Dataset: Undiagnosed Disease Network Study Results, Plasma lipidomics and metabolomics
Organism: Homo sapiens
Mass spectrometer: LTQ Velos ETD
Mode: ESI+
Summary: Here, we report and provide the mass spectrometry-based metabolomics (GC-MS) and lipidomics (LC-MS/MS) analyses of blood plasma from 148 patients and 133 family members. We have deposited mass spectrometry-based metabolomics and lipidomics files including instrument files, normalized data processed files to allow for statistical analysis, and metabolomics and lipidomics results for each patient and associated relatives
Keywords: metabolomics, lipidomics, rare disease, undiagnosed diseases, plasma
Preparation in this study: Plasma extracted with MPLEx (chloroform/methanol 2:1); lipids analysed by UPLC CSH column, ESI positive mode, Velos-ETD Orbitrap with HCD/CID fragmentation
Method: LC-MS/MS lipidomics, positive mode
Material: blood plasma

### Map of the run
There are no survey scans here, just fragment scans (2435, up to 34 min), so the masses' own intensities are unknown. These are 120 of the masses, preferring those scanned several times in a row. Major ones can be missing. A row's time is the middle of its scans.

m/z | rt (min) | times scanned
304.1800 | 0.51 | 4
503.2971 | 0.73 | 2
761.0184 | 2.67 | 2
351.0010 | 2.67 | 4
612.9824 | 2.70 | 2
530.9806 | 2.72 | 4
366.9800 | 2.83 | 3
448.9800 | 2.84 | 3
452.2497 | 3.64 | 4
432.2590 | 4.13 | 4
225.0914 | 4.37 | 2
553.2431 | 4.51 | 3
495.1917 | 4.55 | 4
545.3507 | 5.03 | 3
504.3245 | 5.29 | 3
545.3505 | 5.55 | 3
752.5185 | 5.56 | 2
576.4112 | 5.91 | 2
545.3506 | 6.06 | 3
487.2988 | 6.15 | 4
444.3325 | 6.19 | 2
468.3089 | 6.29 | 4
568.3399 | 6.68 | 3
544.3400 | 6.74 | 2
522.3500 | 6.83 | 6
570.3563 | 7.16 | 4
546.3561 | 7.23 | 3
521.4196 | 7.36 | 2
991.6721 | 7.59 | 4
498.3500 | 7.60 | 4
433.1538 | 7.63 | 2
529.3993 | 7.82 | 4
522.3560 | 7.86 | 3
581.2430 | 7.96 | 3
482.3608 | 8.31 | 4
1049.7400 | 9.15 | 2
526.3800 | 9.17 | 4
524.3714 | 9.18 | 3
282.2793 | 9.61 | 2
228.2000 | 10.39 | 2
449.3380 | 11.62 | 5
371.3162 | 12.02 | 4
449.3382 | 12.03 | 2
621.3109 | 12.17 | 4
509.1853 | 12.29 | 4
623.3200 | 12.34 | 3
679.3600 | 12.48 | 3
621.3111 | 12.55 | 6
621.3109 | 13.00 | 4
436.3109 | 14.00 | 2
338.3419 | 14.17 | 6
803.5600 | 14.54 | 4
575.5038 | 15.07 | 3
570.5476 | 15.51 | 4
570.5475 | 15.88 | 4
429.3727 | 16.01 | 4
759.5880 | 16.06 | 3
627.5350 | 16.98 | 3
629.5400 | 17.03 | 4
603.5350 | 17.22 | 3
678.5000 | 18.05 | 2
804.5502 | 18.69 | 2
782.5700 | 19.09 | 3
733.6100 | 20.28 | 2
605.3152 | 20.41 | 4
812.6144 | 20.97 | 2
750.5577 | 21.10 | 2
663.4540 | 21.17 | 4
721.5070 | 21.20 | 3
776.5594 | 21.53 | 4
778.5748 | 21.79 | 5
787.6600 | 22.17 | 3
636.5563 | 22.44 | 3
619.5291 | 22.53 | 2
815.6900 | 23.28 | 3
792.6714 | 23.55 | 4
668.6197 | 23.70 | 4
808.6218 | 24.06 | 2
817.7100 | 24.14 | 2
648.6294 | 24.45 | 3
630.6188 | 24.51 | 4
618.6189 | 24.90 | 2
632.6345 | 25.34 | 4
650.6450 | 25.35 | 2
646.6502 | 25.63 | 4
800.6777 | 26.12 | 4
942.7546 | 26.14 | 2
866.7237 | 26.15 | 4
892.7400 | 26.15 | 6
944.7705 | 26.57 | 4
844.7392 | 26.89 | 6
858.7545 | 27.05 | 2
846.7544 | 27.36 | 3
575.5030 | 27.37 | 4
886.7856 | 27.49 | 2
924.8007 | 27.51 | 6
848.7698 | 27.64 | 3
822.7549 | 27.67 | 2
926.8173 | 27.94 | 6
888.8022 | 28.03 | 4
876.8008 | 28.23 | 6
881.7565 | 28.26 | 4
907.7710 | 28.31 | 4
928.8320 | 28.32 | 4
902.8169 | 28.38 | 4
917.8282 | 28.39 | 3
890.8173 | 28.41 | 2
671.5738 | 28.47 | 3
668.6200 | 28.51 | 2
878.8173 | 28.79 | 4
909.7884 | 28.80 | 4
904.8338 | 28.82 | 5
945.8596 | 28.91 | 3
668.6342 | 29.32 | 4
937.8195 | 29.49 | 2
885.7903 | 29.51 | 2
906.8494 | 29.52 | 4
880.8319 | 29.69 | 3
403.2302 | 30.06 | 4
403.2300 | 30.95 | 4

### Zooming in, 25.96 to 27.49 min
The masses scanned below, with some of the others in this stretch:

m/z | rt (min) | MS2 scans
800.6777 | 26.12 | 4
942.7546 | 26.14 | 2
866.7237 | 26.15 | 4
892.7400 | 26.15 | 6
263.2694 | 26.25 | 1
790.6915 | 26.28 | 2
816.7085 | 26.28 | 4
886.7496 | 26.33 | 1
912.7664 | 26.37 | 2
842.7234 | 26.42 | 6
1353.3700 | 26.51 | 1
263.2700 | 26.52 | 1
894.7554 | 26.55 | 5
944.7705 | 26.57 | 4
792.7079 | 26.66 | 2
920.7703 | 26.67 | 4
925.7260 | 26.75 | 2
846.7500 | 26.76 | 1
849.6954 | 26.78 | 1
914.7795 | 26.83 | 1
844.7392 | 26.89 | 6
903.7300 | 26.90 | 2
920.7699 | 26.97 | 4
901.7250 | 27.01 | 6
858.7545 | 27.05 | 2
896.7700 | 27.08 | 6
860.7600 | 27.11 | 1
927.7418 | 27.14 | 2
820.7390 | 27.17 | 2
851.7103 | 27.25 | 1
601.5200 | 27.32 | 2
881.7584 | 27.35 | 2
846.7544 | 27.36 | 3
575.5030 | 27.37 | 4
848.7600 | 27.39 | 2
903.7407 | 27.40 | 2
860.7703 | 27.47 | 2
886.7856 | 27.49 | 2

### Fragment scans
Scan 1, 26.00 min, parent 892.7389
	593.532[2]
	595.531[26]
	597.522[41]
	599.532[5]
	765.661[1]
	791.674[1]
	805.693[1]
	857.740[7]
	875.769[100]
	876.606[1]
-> Best ion formula, uncertain: C57H98NO6+. Some main peaks are unassigned, so the spectrum may be mixed.

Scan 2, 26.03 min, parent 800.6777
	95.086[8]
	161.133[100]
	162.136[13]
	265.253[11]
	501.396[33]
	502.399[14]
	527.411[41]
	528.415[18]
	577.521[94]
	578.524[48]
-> Best ion formula, uncertain: C50H90NO6+.

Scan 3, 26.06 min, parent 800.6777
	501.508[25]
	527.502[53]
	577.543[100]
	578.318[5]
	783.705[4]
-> Composition C50H90NO6+; not identified further. This scan alone may not settle the call.

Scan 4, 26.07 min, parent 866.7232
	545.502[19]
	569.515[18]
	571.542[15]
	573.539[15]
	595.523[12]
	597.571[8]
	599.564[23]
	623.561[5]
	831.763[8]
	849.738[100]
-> Best ion formula, uncertain: C55H96NO6+.

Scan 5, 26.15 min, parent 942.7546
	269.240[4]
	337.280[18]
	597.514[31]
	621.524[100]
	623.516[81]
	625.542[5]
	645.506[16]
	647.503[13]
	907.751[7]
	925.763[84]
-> Best ion formula, uncertain: C61H100NO6+.

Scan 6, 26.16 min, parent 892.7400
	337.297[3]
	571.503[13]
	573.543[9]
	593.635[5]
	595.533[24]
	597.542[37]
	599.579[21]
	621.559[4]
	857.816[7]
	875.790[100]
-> Best ion formula, uncertain: C57H98NO6+. Some main peaks are unassigned, so the spectrum may be mixed.

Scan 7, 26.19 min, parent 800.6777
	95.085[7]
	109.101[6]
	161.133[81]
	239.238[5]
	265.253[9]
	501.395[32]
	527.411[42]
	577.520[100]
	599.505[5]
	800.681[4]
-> Best ion formula, uncertain: C50H90NO6+.

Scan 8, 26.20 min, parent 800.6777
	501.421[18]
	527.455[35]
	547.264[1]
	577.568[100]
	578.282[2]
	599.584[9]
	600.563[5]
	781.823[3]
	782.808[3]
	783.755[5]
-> Composition C50H90NO6+; not identified further. This scan alone may not settle the call.

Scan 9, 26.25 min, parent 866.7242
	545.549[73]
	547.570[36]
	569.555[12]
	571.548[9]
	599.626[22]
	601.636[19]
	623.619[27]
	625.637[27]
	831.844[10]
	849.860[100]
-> Best ion formula, uncertain: C55H96NO6+.

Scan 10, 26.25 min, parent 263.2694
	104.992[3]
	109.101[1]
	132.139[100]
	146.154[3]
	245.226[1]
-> Best ion formula, uncertain: C14H35N2O2+.

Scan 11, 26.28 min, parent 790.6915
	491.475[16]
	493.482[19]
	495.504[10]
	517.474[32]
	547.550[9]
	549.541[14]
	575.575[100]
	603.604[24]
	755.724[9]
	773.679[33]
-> Best ion formula, uncertain: C49H92NO6+.

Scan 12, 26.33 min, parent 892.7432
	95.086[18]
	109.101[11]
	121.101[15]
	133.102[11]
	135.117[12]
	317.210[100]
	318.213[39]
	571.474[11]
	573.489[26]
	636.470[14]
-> Composition C57H98NO6+; not identified further. Likely class: Glycerolipids.

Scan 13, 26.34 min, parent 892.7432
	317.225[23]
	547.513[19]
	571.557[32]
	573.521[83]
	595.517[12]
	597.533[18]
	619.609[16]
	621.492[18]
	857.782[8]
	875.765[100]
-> Best ion formula, uncertain: C57H98NO6+. This scan alone may not settle the call.

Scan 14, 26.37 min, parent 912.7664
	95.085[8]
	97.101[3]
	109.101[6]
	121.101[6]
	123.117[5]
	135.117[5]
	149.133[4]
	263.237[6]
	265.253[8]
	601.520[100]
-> Best ion formula, uncertain: C57H102NO7+.

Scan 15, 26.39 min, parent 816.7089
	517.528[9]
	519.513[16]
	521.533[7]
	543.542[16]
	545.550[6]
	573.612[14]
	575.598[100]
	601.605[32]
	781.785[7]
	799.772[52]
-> Best ion formula, uncertain: C51H94NO6+. This scan alone may not settle the call.

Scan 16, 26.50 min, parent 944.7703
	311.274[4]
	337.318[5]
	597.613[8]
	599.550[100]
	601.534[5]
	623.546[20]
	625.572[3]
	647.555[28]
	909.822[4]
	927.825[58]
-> Best ion formula, uncertain: C61H102NO6+.

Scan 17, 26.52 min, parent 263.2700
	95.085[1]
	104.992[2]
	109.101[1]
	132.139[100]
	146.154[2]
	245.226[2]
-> Best ion formula, uncertain: C14H35N2O2+.

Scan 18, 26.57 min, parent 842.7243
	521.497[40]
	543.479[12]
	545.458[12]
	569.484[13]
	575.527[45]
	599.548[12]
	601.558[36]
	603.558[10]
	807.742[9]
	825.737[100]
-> Best ion formula, uncertain: C53H96NO6+.

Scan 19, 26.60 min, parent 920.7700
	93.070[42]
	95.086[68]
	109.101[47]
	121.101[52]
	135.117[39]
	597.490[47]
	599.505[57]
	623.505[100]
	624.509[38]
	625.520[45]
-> Level 3: TG 56:8 | C59H98O6 | [M+NH4]+.

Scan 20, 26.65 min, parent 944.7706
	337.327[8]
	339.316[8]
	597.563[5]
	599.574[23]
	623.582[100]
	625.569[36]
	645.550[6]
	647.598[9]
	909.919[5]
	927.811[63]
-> Best ion formula, uncertain: C61H102NO6+. This scan alone may not settle the call.

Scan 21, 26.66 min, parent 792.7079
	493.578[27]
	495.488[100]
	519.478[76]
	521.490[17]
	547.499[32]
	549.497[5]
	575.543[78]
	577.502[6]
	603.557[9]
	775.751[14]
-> Composition C49H94NO6+; not identified further. Likely class: Glycerolipids. This scan alone may not settle the call.

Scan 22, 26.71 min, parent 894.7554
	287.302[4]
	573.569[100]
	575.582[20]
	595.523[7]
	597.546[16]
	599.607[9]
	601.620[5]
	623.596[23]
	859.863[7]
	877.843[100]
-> Best ion formula, uncertain: C57H100NO6+.

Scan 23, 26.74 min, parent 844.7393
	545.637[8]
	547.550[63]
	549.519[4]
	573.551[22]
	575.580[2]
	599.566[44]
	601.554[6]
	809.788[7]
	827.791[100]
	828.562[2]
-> Composition C53H98NO6+; not identified further. This scan alone may not settle the call.

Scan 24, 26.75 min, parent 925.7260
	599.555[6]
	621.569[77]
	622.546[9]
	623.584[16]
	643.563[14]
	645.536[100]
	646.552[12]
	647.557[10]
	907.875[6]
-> Elutes with scan 19, and together they fit one molecule, C59H98O6, as [M+NH4]+ there and [M+Na]+ here. So this ion is probably C59H98NaO6+.

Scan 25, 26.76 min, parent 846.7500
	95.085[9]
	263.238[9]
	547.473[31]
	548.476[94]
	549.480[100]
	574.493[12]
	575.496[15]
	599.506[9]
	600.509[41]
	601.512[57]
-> Best ion formula, uncertain: C53H98NO6+. What was isolated is the M+2 isotope of that ion.

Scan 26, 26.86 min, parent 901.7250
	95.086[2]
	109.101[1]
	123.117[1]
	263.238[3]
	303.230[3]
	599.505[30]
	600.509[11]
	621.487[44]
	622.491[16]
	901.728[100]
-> Best ion formula, uncertain: C57H98NaO6+.

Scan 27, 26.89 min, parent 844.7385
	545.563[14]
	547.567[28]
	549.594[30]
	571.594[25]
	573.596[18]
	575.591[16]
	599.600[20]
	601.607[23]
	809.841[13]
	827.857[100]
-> Composition C53H98NO6+; not identified further. This scan alone may not settle the call.

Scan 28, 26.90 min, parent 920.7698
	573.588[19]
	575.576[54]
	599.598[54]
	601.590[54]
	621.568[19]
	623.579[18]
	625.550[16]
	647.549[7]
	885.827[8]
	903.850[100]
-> Best ion formula, uncertain: C59H102NO6+. Likely class: Glycerolipids.

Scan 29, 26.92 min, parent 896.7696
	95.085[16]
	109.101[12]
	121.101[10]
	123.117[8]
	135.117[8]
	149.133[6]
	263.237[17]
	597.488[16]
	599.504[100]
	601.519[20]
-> Level 3: TG 54:6 | C57H98O6 | [M+NH4]+.

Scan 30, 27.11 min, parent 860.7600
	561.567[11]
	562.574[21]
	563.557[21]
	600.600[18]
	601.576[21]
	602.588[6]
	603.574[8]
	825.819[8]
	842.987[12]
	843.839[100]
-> Best ion formula, uncertain: C54H100NO6+. What was isolated is the M+2 isotope of that ion.

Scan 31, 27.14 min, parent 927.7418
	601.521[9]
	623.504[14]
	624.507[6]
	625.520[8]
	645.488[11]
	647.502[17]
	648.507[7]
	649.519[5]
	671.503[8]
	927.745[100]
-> Best ion formula, uncertain: C59H100NaO6+.

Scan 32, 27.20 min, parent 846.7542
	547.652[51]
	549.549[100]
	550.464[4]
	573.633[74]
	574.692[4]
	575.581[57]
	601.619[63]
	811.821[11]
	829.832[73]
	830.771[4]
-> Best ion formula, uncertain: C53H100NO6+.

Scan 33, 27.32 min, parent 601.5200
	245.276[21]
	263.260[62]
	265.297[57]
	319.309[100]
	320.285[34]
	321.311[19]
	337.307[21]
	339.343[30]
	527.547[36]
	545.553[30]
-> Best ion formula, uncertain: C39H69O4+. This scan alone may not settle the call.

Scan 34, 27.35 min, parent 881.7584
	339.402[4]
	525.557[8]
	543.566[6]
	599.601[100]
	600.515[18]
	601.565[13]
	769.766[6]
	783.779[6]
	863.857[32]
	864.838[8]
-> Composition C57H101O6+; not identified further. This scan alone may not settle the call.

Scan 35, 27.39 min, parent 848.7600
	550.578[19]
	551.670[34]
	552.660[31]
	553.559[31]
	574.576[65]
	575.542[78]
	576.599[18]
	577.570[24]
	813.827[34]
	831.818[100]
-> Best ion formula, uncertain: C53H100NO6+. What was isolated is the M+2 isotope of that ion.

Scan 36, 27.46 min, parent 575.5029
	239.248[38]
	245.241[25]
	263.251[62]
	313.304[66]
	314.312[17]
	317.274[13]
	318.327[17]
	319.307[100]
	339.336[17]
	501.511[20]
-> Composition C37H67O4+; not identified further. This scan alone may not settle the call.

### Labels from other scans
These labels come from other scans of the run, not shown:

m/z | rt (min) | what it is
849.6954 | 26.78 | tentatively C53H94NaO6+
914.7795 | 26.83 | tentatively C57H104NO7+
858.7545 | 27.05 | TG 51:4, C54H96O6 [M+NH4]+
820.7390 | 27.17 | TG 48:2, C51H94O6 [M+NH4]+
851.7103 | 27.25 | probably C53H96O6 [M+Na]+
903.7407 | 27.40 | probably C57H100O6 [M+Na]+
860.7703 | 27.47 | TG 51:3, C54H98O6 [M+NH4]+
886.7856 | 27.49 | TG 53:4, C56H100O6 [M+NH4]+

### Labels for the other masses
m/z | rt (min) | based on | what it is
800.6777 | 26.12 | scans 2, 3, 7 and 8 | tentatively C50H90NO6+
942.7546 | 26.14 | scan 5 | tentatively C61H100NO6+
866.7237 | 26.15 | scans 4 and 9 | tentatively C55H96NO6+
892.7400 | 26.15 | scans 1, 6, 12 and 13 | tentatively C57H98NO6+ (the spectrum may be mixed)
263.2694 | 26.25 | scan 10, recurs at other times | tentatively C14H35N2O2+ (perhaps background, or a peak's tail)
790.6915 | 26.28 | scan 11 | tentatively C49H92NO6+
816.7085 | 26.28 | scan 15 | tentatively C51H94NO6+
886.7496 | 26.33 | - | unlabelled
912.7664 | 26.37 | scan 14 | tentatively C57H102NO7+
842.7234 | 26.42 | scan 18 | tentatively C53H96NO6+
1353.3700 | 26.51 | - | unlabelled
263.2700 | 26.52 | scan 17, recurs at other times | tentatively C14H35N2O2+ (perhaps background, or a peak's tail)
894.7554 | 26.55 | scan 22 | tentatively C57H100NO6+
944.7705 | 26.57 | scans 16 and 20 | tentatively C61H102NO6+
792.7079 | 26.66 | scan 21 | probably C49H94NO6+
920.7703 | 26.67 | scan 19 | TG 56:8, C59H98O6 [M+NH4]+
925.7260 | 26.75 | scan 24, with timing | probably [M+Na]+ of the molecule that gives 920.7703 (TG 56:8)
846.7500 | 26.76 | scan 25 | perhaps an isotope peak of C53H98NO6+
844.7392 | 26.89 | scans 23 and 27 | probably C53H98NO6+
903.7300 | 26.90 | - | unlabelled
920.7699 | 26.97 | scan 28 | tentatively C59H102NO6+
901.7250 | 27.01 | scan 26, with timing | probably [M+Na]+ of the molecule that gives 896.7700 (TG 54:6)
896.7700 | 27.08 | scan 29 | TG 54:6, C57H98O6 [M+NH4]+
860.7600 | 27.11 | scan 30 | perhaps an isotope peak of C54H100NO6+
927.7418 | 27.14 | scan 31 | tentatively C59H100NaO6+
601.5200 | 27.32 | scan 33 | tentatively C39H69O4+
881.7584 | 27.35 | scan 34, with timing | probably [M+H]+ of the molecule that gives 903.7407 (C57H100O6)
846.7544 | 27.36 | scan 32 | tentatively C53H100NO6+
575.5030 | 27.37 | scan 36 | probably C37H67O4+
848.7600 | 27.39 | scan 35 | perhaps an isotope peak of C53H100NO6+

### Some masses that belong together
- At 26.67 min, 2 masses probably come from one molecule, TG 56:8 (C59H98O6): 920.7703 [M+NH4]+ and 925.7260 [M+Na]+.
- At 27.08 min, 2 masses probably come from one molecule, TG 54:6 (C57H98O6): 896.7700 [M+NH4]+ and 901.7250 [M+Na]+.
- At 27.40 min, 2 masses probably come from one molecule, C57H100O6: 903.7407 [M+Na]+ and 881.7584 [M+H]+.